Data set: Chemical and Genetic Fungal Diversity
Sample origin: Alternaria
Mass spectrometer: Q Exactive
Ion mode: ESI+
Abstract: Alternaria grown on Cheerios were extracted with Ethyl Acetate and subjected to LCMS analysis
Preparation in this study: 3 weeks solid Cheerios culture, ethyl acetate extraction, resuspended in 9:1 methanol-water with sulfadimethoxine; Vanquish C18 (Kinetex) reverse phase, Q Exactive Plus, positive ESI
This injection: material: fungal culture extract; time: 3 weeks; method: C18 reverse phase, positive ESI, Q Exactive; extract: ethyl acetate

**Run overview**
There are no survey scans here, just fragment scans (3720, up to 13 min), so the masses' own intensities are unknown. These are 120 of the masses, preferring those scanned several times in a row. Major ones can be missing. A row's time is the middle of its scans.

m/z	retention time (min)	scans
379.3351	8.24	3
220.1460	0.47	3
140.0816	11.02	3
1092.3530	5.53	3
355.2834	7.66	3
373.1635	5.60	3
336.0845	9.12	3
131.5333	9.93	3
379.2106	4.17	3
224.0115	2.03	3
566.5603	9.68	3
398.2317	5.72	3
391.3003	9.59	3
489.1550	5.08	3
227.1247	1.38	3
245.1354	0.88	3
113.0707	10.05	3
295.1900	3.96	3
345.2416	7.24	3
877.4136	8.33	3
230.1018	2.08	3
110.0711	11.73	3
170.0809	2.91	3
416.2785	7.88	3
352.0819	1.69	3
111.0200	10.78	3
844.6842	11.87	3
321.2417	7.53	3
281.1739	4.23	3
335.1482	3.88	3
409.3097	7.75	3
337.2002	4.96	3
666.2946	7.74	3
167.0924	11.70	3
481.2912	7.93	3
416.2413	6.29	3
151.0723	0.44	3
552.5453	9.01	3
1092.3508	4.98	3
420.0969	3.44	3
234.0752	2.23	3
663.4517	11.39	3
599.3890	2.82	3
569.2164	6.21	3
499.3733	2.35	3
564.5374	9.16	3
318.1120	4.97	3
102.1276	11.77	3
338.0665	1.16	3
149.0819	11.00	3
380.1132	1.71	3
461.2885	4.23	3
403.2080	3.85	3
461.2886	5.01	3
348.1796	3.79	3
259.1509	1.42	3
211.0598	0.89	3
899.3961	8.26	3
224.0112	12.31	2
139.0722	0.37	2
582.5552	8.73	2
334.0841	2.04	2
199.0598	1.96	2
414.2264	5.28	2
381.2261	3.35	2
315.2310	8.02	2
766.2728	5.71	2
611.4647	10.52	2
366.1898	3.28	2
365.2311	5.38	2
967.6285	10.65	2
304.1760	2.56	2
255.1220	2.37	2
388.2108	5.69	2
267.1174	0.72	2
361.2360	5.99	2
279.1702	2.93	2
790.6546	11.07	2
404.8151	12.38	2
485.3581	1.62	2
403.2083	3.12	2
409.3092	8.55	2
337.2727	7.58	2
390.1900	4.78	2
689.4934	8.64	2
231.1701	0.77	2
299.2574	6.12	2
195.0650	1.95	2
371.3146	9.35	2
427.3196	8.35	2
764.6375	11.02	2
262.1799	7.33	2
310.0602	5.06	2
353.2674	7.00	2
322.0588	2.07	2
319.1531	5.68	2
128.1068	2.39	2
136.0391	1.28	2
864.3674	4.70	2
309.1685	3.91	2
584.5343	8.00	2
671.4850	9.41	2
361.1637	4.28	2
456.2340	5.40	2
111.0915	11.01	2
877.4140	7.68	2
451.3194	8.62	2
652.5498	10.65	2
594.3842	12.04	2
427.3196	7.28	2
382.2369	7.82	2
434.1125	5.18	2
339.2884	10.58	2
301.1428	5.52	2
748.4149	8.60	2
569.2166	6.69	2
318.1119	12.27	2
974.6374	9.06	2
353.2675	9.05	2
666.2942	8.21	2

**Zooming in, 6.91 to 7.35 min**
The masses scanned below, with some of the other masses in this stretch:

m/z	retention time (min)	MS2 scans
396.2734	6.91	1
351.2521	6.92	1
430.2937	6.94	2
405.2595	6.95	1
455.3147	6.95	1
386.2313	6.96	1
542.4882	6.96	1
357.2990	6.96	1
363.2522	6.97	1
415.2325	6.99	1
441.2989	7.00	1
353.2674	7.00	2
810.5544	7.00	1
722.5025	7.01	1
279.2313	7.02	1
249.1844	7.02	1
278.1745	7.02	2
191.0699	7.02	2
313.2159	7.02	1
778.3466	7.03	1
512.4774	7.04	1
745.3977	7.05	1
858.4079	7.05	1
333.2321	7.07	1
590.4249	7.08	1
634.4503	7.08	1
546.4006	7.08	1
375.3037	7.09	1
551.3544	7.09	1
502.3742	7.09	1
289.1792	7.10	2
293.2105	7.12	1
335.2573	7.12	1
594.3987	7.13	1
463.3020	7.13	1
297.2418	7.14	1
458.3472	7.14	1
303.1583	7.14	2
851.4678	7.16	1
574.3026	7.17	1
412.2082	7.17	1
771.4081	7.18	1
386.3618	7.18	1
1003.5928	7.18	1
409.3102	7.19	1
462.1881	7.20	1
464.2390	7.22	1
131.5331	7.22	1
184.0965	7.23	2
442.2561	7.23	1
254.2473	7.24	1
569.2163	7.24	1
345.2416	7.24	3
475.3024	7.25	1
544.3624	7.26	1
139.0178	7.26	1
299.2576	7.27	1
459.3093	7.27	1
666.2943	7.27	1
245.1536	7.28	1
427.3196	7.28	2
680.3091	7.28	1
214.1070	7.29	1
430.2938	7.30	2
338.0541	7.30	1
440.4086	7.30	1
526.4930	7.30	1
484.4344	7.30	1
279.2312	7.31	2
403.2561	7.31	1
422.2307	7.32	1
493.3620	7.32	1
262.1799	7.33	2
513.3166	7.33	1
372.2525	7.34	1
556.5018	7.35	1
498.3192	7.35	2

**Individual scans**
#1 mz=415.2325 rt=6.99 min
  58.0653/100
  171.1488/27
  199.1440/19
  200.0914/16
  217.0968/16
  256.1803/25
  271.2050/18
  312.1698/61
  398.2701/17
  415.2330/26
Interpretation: Level 3: C22H30N4O4 | [M+H]+ | Tentoxin or isomer | CC(C)CC1NC(=O)C(C)N(C)C(=O)CNC(=O)C(=Cc2ccccc2)N(C)C1=O. Class: Organic acids and derivatives / Carboxylic acids and derivatives.
Assigned peaks: 58.0653 C3H8N+ | 171.1488 C9H19N2O+ | 199.1440 C10H19N2O2+ | 217.0968 C12H13N2O2+ loss of C10H18N2O2 | 256.1803 C16H22N3+ loss of C6H9NO4 | 312.1698 C18H22N3O2+ loss of C4H9NO2 | 415.2330 precursor

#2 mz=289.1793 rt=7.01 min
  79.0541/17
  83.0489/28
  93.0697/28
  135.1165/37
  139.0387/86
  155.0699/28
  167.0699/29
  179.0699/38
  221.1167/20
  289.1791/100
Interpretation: The ion is C18H25O3+.
Assigned peaks: 79.0541 C6H7+ | 83.0489 C5H7O+ | 93.0697 C7H9+ loss of C11H16O3 | 135.1165 C10H15+ loss of C8H10O3 | 139.0387 C7H7O3+ loss of C11H18 | 155.0699 C8H11O3+ loss of C10H14 | 167.0699 C9H11O3+ loss of C9H14 | 179.0699 C10H11O3+ loss of C8H14 | 221.1167 C13H17O3+ loss of C5H8 | 289.1791 precursor

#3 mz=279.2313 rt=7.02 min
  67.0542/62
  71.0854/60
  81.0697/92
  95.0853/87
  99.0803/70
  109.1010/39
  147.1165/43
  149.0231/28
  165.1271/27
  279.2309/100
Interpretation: The ion is C18H31O2+. Class: Fatty Acyls.
Assigned peaks: 67.0542 C5H7+ | 71.0854 C5H11+ | 81.0697 C6H9+ loss of C12H22O2 | 95.0853 C7H11+ loss of C11H20O2 | 99.0803 C6H11O+ loss of C12H20O | 109.1010 C8H13+ loss of C10H18O2 | 147.1165 C11H15+ loss of C7H16O2 | 165.1271 C11H17O+ loss of C7H14O | 279.2309 precursor

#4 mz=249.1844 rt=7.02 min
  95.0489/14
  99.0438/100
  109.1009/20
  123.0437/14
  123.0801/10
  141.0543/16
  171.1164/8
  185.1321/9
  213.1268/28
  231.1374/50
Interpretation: Tentative composition C16H25O2+.
Assigned peaks: 95.0489 C6H7O+ loss of C10H18O | 99.0438 C5H7O2+ loss of C11H18 | 109.1009 C8H13+ loss of C8H12O2 | 123.0437 C7H7O2+ loss of C9H18 | 123.0801 C8H11O+ loss of C8H14O | 171.1164 C13H15+ | 185.1321 C14H17+

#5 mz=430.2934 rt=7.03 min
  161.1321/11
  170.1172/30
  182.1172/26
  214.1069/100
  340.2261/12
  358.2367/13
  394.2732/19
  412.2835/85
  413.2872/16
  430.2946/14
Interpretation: C26H39NO4, [M+H]+, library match (level 2). SMILES C12C=CC(C3(C)OC3C)C(C(=O)c3c(O)c(C(C)CC)n(C)c3O)C1C(C)CC(C)C2.
Assigned peaks: 161.1321 C12H17+ | 170.1172 C9H16NO2+ (*c1c(O)c(C(C)CC)n(C)c1O) | 182.1172 C10H16NO2+ | 214.1069 C10H16NO4+ | 340.2261 C22H30NO2+ loss of C4H10O2 | 358.2367 C22H32NO3+ (*C1C=CC2CC(C)CC(C)C2C1C(=O)c1c(O)c(C(C)CC)n(C)c1O) | 394.2732 C26H36NO2+ loss of 2 H2O | 412.2835 C26H38NO3+ loss of H2O | 430.2946 precursor

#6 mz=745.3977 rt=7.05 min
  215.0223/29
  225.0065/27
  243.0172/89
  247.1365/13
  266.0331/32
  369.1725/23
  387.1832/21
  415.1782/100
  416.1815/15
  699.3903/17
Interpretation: Candidate ion formulas, none certain: C41H63O8P2+ 0.08. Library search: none.

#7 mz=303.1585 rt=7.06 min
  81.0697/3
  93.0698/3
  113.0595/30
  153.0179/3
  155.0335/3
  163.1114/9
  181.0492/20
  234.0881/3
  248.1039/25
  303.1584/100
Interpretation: The ion is C18H23O4+.
Assigned peaks: 81.0697 C6H9+ | 93.0698 C7H9+ | 113.0595 C6H9O2+ loss of C12H14O2 | 153.0179 C7H5O4+ loss of C11H18 | 155.0335 C7H7O4+ loss of C11H16 | 163.1114 C11H15O+ loss of C7H8O3 | 181.0492 C9H9O4+ loss of C9H14 | 234.0881 C13H14O4+• | 248.1039 C14H16O4+• | 303.1584 precursor

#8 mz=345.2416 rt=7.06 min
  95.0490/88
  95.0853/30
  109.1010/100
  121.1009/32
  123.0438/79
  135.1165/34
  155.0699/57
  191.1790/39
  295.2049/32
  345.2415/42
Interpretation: The ion is C22H33O3+. Class: Prenol lipids.
Assigned peaks: 95.0490 C6H7O+ | 95.0853 C7H11+ | 109.1010 C8H13+ | 121.1009 C9H13+ | 123.0438 C7H7O2+ | 135.1165 C10H15+ | 155.0699 C8H11O3+ loss of C14H22 | 191.1790 C14H23+ loss of C8H10O3 | 295.2049 C21H27O+ | 345.2415 precursor

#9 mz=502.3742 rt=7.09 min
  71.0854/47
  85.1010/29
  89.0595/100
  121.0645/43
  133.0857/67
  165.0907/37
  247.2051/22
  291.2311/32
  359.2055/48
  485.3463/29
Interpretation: C27H52NO7+; most likely C27H48O7 as [M+NH4]+. No structure assigned. Class: Benzene and substituted derivatives.
Structure candidates for C27H48O7 [M+NH4]+, most likely first: CCCCCCC(C)(C)c1ccc(OCCOCCOCCOCCOCCOCCO)cc1 (21%) | CCCCCCCCCc1ccc(OCCOCCOCCOCCOCCOCCO)cc1 (14%) | not listed (65%)
Assigned peaks: 71.0854 C5H11+ | 85.1010 C6H13+ | 121.0645 C8H9O+ | 165.0907 C10H13O2+ | 247.2051 C17H27O+ | 359.2055 C18H31O7+ loss of C9H21N | 485.3463 C27H49O7+ loss of NH3

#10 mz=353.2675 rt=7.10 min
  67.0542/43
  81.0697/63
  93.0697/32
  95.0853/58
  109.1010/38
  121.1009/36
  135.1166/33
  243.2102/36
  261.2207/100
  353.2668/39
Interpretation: Lipid MG 18:3 (C21H36O4, [M+H]+); chains and positions are not fixed.
Assigned peaks: 67.0542 C5H7+ | 81.0697 C6H9+ | 93.0697 C7H9+ | 95.0853 C7H11+ | 109.1010 C8H13+ | 121.1009 C9H13+ | 135.1166 C10H15+ | 243.2102 C18H27+ | 261.2207 C18H29O+ loss of C3H8O3 | 353.2668 precursor

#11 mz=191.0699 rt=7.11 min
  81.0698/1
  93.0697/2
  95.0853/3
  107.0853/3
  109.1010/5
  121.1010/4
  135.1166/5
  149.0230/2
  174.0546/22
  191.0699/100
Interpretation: The ion is C11H11O3+. May be an in-source fragment.

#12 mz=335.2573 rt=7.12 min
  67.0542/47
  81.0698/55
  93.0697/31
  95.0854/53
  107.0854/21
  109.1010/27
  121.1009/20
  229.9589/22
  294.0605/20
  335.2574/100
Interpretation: A weak lead: MG 18:3, C21H36O4, [M+H-H2O]+.
Assigned peaks: 67.0542 C5H7+ | 81.0698 C6H9+ | 93.0697 C7H9+ | 95.0854 C7H11+ | 107.0854 C8H11+ | 109.1010 C8H13+ | 121.1009 C9H13+ | 335.2574 precursor

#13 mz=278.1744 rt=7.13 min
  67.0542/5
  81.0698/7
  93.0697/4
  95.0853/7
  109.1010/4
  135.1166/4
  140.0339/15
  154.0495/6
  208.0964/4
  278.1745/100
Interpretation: C16H24NO3+; most likely C16H23NO3 as [M+H]+. No structure assigned.
Structure candidates for C16H23NO3 [M+H]+, most likely first: Cordypyridone B, C=CC1(C)CC(C)CC(C)C1c1c(O)ccn(O)c1=O (18%) | CC1CC(C)C2c3c(ccn(O)c3=O)OC(C)C2(C)C1 (8%) | Asperpyridone A, COn1ccc2c(c1=O)C1C(C)CC(C)CC1C(C)O2 (4%) | Hypocrellutin A, CC1CC(C)C2c3c(ccn(O)c3=O)OC(C)(C1)C2C (4%) | Methyl pyridoxatin, C=CC1CC(C)CC(C)C1c1c(O)ccn(OC)c1=O (3%) | not listed (63%)
Assigned peaks: 67.0542 C5H7+ | 81.0698 C6H9+ loss of C10H15NO3 | 93.0697 C7H9+ loss of C9H15NO3 | 95.0853 C7H11+ loss of C9H13NO3 | 109.1010 C8H13+ loss of C8H11NO3 | 135.1166 C10H15+ loss of C6H9NO3 | 140.0339 C6H6NO3+ loss of C10H18 | 154.0495 C7H8NO3+ loss of C9H16 | 208.0964 C11H14NO3+ loss of C5H10 | 278.1745 precursor

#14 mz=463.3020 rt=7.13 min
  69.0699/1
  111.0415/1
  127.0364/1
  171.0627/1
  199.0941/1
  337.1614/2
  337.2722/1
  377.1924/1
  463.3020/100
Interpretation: Tentatively CCCCCCCCCc1ccc(OCCOCCOCCOCCOCCO)cc1 or a related isomer (C25H44O6, [M+Na]+). Class: Benzene and substituted derivatives. This ion alone may not settle the call.
Assigned peaks: 69.0699 C5H9+ | 111.0415 C4H8NaO2+ | 127.0364 C4H8NaO3+ | 171.0627 C6H12NaO4+ | 199.0941 C8H16NaO4+ | 337.1614 C16H26NaO6+ loss of C9H18 | 337.2722 C21H37O3+ loss of C4H7NaO3 | 377.1924 C19H30NaO6+ loss of C6H14 | 463.3020 precursor

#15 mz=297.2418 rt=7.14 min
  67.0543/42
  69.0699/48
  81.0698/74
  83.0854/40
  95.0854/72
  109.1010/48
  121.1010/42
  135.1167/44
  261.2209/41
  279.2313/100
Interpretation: Likely the lipid FA 18:2;O (C18H32O3, [M+H]+).
Assigned peaks: 67.0543 C5H7+ | 69.0699 C5H9+ | 81.0698 C6H9+ | 83.0854 C6H11+ | 95.0854 C7H11+ | 109.1010 C8H13+ loss of C10H20O3 | 121.1010 C9H13+ loss of C9H20O3 | 135.1167 C10H15+ loss of C8H18O3 | 261.2209 C18H29O+ loss of 2 H2O | 279.2313 C18H31O2+ loss of H2O

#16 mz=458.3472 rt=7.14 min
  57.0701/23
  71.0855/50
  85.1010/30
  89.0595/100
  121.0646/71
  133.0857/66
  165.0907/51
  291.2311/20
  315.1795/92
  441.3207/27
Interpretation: Elutes with scan 14, and together they fit one molecule, C25H44O6, as [M+Na]+ there and [M+NH4]+ here. So this ion is probably C25H48NO6+.
Structure candidates for C25H44O6 [M+NH4]+, most likely first: CCCCCCC(C)(C)c1ccc(OCCOCCOCCOCCOCCO)cc1 (28%) | CCCCCCCCCc1ccc(OCCOCCOCCOCCOCCO)cc1 (14%) | not listed (58%)
Assigned peaks: 57.0701 C4H9+ | 71.0855 C5H11+ | 85.1010 C6H13+ | 121.0646 C8H9O+ | 165.0907 C10H13O2+ | 315.1795 C16H27O6+ loss of C9H21N | 441.3207 C25H45O6+ loss of NH3

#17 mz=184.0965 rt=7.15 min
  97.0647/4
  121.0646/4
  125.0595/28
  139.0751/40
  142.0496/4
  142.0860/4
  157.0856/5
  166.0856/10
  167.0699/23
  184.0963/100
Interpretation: C9H14NO3+; most likely C9H13NO3 as [M+H]+. No structure assigned.
Structure candidates for C9H13NO3 [M+H]+, most likely first: 3-Aipta, CC(=O)C1=C(O)C(C(C)C)NC1=O (15%) | not listed (85%)
Assigned peaks: 97.0647 C6H9O+ loss of C3H5NO2 | 121.0646 C8H9O+ loss of CH5NO2 | 125.0595 C7H9O2+ loss of C2H5NO | 139.0751 C8H11O2+ loss of CH3NO | 142.0496 C6H8NO3+ loss of C3H6 | 142.0860 C7H12NO2+ loss of C2H2O | 157.0856 C8H13O3+ loss of HCN | 166.0856 C9H12NO2+ loss of H2O | 167.0699 C9H11O3+ loss of NH3 | 184.0963 precursor

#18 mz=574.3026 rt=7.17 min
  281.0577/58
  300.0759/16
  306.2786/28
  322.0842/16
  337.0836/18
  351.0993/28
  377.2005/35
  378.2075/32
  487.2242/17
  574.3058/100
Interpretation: No confident formula. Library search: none.

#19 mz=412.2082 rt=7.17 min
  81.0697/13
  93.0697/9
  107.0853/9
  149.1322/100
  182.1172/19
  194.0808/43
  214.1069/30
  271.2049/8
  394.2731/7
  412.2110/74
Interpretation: Fragments with one fitting formula: 149.1322 C11H17+, 107.0853 C8H11+, 93.0697 C7H9+, 81.0697 C6H9+. No confident formula. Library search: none.

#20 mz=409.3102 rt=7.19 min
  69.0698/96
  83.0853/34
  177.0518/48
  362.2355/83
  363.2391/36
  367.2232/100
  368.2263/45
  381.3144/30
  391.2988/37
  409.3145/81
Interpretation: Neutral losses: H2O to 391.2988, CO to 381.3144. Fragments with one fitting formula: 83.0853 C6H11+, 69.0698 C5H9+. No confident formula. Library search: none.

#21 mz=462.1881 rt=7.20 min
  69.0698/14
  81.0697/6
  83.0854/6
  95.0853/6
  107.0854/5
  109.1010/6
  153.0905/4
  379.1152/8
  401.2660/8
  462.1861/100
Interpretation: Fragments with one fitting formula: 109.1010 C8H13+, 107.0854 C8H11+, 95.0853 C7H11+, 83.0854 C6H11+, 81.0697 C6H9+, 69.0698 C5H9+. No confident formula. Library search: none.

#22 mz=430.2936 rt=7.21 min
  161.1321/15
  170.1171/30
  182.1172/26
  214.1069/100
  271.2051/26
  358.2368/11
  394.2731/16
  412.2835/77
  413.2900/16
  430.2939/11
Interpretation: C26H39NO4, [M+H]+, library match (level 2). SMILES C12C=CC(C3(C)OC3C)C(C(=O)c3c(O)c(C(C)CC)n(C)c3O)C1C(C)CC(C)C2.
Assigned peaks: 161.1321 C12H17+ | 170.1171 C9H16NO2+ (*c1c(O)c(C(C)CC)n(C)c1O) | 182.1172 C10H16NO2+ | 214.1069 C10H16NO4+ | 358.2368 C22H32NO3+ (*C1C=CC2CC(C)CC(C)C2C1C(=O)c1c(O)c(C(C)CC)n(C)c1O) | 394.2731 C26H36NO2+ loss of 2 H2O | 412.2835 C26H38NO3+ loss of H2O | 430.2939 precursor

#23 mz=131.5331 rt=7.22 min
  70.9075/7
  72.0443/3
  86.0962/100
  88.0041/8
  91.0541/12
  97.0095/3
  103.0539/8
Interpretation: No confident formula. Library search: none.

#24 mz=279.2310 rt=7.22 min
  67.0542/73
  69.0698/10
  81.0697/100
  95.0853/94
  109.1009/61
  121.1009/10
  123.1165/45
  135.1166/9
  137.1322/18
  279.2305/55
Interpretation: The ion is C18H31O2+. Class: Fatty Acyls.
Assigned peaks: 67.0542 C5H7+ | 69.0698 C5H9+ | 81.0697 C6H9+ loss of C12H22O2 | 95.0853 C7H11+ loss of C11H20O2 | 109.1009 C8H13+ loss of C10H18O2 | 121.1009 C9H13+ loss of C9H18O2 | 123.1165 C9H15+ loss of C9H16O2 | 135.1166 C10H15+ loss of C8H16O2 | 137.1322 C10H17+ loss of C8H14O2 | 279.2305 precursor

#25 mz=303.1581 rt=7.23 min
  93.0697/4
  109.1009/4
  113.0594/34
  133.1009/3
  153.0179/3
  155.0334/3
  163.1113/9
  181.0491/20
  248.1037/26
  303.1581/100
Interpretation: C18H23O4+; most likely C18H22O4 as [M+H]+. No structure assigned.
Structure candidates for C18H22O4 [M+H]+, most likely first: Solanapyrone A, COc1cc(C2C(C)C=CC3CCCCC32)oc(=O)c1C=O (15%) | prosolanapyrone III, CC=CC=CCCCCC=Cc1cc(OC)c(C=O)c(=O)o1 (10%) | C=C1CCC(=C(C)C)CC1CC1=C(O)C(=O)C(OC)=CC1=O (4%) | not listed (71%)
Assigned peaks: 93.0697 C7H9+ | 109.1009 C8H13+ loss of C10H10O4 | 113.0594 C6H9O2+ loss of C12H14O2 | 133.1009 C10H13+ loss of C8H10O4 | 153.0179 C7H5O4+ loss of C11H18 | 155.0334 C7H7O4+ loss of C11H16 | 163.1113 C11H15O+ loss of C7H8O3 | 181.0491 C9H9O4+ loss of C9H14 | 248.1037 C14H16O4+• | 303.1581 precursor

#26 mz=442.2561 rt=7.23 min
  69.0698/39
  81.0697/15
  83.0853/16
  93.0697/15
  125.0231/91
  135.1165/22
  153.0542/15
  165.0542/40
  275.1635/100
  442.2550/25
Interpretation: Fragments with one fitting formula: 153.0542 C8H9O3+, 135.1165 C10H15+, 125.0231 C6H5O3+, 93.0697 C7H9+, 83.0853 C6H11+, 81.0697 C6H9+, 69.0698 C5H9+. Candidate ion formulas, none certain: C19H41NO8P+ 0.44; C26H36NO5+ 0.26. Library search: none.

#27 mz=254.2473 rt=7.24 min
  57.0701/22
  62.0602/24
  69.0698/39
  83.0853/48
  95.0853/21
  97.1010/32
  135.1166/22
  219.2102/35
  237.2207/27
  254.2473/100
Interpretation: C16H32NO+; most likely C16H31NO as [M+H]+. No structure assigned. Class: Fatty Acyls.
Assigned peaks: 57.0701 C4H9+ loss of C12H23NO | 62.0602 C2H8NO+ loss of C14H24 | 69.0698 C5H9+ loss of C11H23NO | 83.0853 C6H11+ loss of C10H21NO | 95.0853 C7H11+ loss of C9H21NO | 97.1010 C7H13+ loss of C9H19NO | 135.1166 C10H15+ | 219.2102 C16H27+ loss of H2O + NH3 | 237.2207 C16H29O+ loss of NH3 | 254.2473 precursor

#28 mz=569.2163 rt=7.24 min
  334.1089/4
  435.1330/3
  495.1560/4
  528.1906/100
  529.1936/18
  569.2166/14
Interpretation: Candidate ion formulas, none certain: C32H35ClN2NaO4+ 0.19. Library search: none.

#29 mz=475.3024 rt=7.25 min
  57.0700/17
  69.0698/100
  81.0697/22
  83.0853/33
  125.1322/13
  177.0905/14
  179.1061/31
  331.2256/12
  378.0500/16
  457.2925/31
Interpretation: C28H43O6+; most likely C28H42O6 as [M+H]+. No structure assigned.
Structure candidates for C28H42O6 [M+H]+, most likely first: CC(C)C(C)C=CC(C)C1CCC2(O)C(=CC(=O)OC3(C)CCC(O)CC3=O)C(=O)CCC12C (in silico) (11%) | not listed (89%)
Assigned peaks: 57.0700 C4H9+ | 69.0698 C5H9+ | 81.0697 C6H9+ | 83.0853 C6H11+ | 125.1322 C9H17+ | 177.0905 C11H13O2+ | 179.1061 C11H15O2+ | 331.2256 C21H31O3+ loss of C7H12O3 | 457.2925 C28H41O5+ loss of H2O

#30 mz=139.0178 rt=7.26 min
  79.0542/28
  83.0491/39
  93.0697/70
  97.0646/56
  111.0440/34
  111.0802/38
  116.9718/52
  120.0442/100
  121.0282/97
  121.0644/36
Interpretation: No confident formula. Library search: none.

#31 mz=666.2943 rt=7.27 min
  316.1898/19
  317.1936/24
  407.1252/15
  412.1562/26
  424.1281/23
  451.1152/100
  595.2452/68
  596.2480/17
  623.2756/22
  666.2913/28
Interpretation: No confident formula. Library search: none.

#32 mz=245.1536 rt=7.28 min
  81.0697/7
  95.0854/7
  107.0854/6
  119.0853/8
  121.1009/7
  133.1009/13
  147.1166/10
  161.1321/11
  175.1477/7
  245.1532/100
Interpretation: The ion is C16H21O2+.
Assigned peaks: 81.0697 C6H9+ loss of C10H12O2 | 95.0854 C7H11+ loss of C9H10O2 | 107.0854 C8H11+ loss of C8H10O2 | 119.0853 C9H11+ loss of C7H10O2 | 121.1009 C9H13+ loss of C7H8O2 | 133.1009 C10H13+ loss of C6H8O2 | 147.1166 C11H15+ loss of C5H6O2 | 161.1321 C12H17+ loss of C4H4O2 | 175.1477 C13H19+ loss of C3H2O2 | 245.1532 precursor

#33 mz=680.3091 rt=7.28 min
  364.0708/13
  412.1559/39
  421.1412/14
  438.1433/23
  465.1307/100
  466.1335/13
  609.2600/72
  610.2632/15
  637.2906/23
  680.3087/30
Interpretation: No confident formula. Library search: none.

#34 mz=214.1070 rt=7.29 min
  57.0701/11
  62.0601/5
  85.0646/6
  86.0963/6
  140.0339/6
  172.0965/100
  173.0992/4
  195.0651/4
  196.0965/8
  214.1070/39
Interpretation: The ion is C10H16NO4+.
Assigned peaks: 57.0701 C4H9+ loss of C6H7NO4 | 62.0601 C2H8NO+ loss of C8H8O3 | 85.0646 C5H9O+ loss of C5H7NO3 | 86.0963 C5H12N+ loss of C5H4O4 | 140.0339 C6H6NO3+ loss of C4H10O | 172.0965 C8H14NO3+ loss of C2H2O | 196.0965 C10H14NO3+ loss of H2O | 214.1070 precursor

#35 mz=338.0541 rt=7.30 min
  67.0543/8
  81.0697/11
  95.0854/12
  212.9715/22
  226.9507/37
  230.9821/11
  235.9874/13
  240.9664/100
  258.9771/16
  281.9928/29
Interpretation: Reads as inorganic or metal-containing ion.

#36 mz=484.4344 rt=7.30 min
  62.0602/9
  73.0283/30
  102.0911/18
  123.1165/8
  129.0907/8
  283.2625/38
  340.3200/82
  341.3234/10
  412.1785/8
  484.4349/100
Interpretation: Tentative composition C29H58NO4+.
Assigned peaks: 62.0602 C2H8NO+ | 73.0283 C3H5O2+ | 102.0911 C5H12NO+ | 123.1165 C9H15+ | 129.0907 C7H13O2+ | 283.2625 C18H35O2+ | 340.3200 C21H42NO2+ loss of C8H16O2 | 484.4349 precursor

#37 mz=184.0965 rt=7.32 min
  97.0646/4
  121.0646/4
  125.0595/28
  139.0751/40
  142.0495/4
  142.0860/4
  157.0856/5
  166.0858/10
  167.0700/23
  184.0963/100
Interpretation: C9H14NO3+; most likely C9H13NO3 as [M+H]+. No structure assigned.
Structure candidates for C9H13NO3 [M+H]+, most likely first: 3-Aipta, CC(=O)C1=C(O)C(C(C)C)NC1=O (15%) | not listed (85%)
Assigned peaks: 97.0646 C6H9O+ loss of C3H5NO2 | 121.0646 C8H9O+ loss of CH5NO2 | 125.0595 C7H9O2+ loss of C2H5NO | 139.0751 C8H11O2+ loss of CH3NO | 142.0495 C6H8NO3+ loss of C3H6 | 142.0860 C7H12NO2+ loss of C2H2O | 157.0856 C8H13O3+ loss of HCN | 166.0858 C9H12NO2+ loss of H2O | 167.0700 C9H11O3+ loss of NH3 | 184.0963 precursor

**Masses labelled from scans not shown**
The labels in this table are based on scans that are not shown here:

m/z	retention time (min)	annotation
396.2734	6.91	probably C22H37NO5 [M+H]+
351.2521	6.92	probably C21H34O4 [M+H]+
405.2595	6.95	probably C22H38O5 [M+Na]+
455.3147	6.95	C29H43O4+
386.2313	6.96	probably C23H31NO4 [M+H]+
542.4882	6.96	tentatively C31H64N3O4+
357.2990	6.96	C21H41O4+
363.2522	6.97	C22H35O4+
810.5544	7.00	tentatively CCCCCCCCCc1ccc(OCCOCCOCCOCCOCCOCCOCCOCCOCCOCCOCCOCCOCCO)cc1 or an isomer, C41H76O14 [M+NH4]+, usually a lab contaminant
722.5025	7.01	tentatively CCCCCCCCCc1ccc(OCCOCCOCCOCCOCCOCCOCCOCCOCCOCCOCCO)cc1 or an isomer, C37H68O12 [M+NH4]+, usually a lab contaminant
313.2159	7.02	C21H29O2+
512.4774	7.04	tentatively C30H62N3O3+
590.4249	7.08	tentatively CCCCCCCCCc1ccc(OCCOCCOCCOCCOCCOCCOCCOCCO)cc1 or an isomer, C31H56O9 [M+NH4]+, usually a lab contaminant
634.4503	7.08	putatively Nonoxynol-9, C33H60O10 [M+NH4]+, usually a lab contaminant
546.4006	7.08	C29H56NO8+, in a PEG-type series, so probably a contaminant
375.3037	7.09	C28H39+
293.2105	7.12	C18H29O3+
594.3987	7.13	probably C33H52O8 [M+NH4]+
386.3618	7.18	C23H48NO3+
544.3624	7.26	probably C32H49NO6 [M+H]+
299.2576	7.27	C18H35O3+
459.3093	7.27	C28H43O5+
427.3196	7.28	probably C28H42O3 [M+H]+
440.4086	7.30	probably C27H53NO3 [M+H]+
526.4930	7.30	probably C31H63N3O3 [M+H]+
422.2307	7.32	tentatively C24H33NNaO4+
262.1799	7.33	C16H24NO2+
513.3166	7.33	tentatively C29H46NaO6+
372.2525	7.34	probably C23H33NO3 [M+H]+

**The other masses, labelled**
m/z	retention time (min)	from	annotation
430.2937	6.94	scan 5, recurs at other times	putatively CCC(C)c1c(O)c(C(=O)C2C3C(C)CC(C)CC3C=CC2C2(C)OC2C)c(O)n1C, C26H39NO4 [M+H]+ (perhaps background, or a peak's tail)
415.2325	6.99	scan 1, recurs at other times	tentatively Tentoxin or an isomer, C22H30N4O4 [M+H]+ (perhaps background, or a peak's tail)
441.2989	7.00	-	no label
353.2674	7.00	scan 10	MG 18:3, C21H36O4 [M+H]+
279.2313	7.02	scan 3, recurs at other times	C18H31O2+ (perhaps background, or a peak's tail)
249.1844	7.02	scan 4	tentatively C16H25O2+
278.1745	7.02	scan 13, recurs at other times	probably C16H23NO3 [M+H]+ (perhaps background, or a peak's tail)
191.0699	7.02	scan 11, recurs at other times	probably C11H11O3+ (perhaps background, or a peak's tail)
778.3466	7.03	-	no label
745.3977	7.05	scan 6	no label
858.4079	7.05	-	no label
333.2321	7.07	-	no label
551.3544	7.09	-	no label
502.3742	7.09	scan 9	probably C27H48O7 [M+NH4]+, in a PEG-type series, so probably a contaminant
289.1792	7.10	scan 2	C18H25O3+
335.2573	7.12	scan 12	tentatively MG 18:3, C21H36O4 [M+H-H2O]+
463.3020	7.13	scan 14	tentatively CCCCCCCCCc1ccc(OCCOCCOCCOCCOCCO)cc1 or an isomer, C25H44O6 [M+Na]+, usually a lab contaminant
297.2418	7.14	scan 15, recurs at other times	likely FA 18:2;O, C18H32O3 [M+H]+ (perhaps background, or a peak's tail)
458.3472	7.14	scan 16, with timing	probably [M+NH4]+ of the molecule that gives 463.3020 (tentatively CCCCCCCCCc1ccc(OCCOCCOCCOCCOCCO)cc1 or an isomer), usually a lab contaminant
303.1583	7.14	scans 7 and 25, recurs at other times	probably C18H22O4 [M+H]+ (perhaps background, or a peak's tail)
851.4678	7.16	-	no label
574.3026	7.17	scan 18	no label
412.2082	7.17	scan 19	no label
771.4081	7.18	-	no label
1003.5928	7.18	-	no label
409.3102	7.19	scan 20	no label
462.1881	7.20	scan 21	no label
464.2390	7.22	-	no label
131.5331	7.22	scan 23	no label
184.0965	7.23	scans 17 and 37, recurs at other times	probably C9H13NO3 [M+H]+ (perhaps background, or a peak's tail)
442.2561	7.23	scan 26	no label
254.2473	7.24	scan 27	probably C16H31NO [M+H]+
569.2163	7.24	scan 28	no label
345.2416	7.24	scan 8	C22H33O3+
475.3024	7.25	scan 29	probably C28H42O6 [M+H]+
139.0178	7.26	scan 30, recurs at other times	no label (perhaps background, or a peak's tail)
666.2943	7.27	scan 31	no label
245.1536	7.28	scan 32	C16H21O2+
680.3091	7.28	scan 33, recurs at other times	no label (perhaps background, or a peak's tail)
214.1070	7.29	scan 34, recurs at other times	C10H16NO4+ (perhaps background, or a peak's tail)
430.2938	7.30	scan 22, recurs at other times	putatively CCC(C)c1c(O)c(C(=O)C2C3C(C)CC(C)CC3C=CC2C2(C)OC2C)c(O)n1C, C26H39NO4 [M+H]+ (perhaps background, or a peak's tail)
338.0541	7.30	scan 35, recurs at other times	probably an inorganic or metal-containing ion (perhaps background, or a peak's tail)
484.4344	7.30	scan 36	tentatively C29H58NO4+
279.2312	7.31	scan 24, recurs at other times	C18H31O2+ (perhaps background, or a peak's tail)
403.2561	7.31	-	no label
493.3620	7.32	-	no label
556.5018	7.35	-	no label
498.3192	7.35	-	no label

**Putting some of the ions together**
- At 7.13 min, 2 masses probably come from one molecule, tentatively CCCCCCCCCc1ccc(OCCOCCOCCOCCOCCO)cc1 or an isomer (C25H44O6), usually a lab contaminant: 463.3020 [M+Na]+ and 458.3472 [M+NH4]+.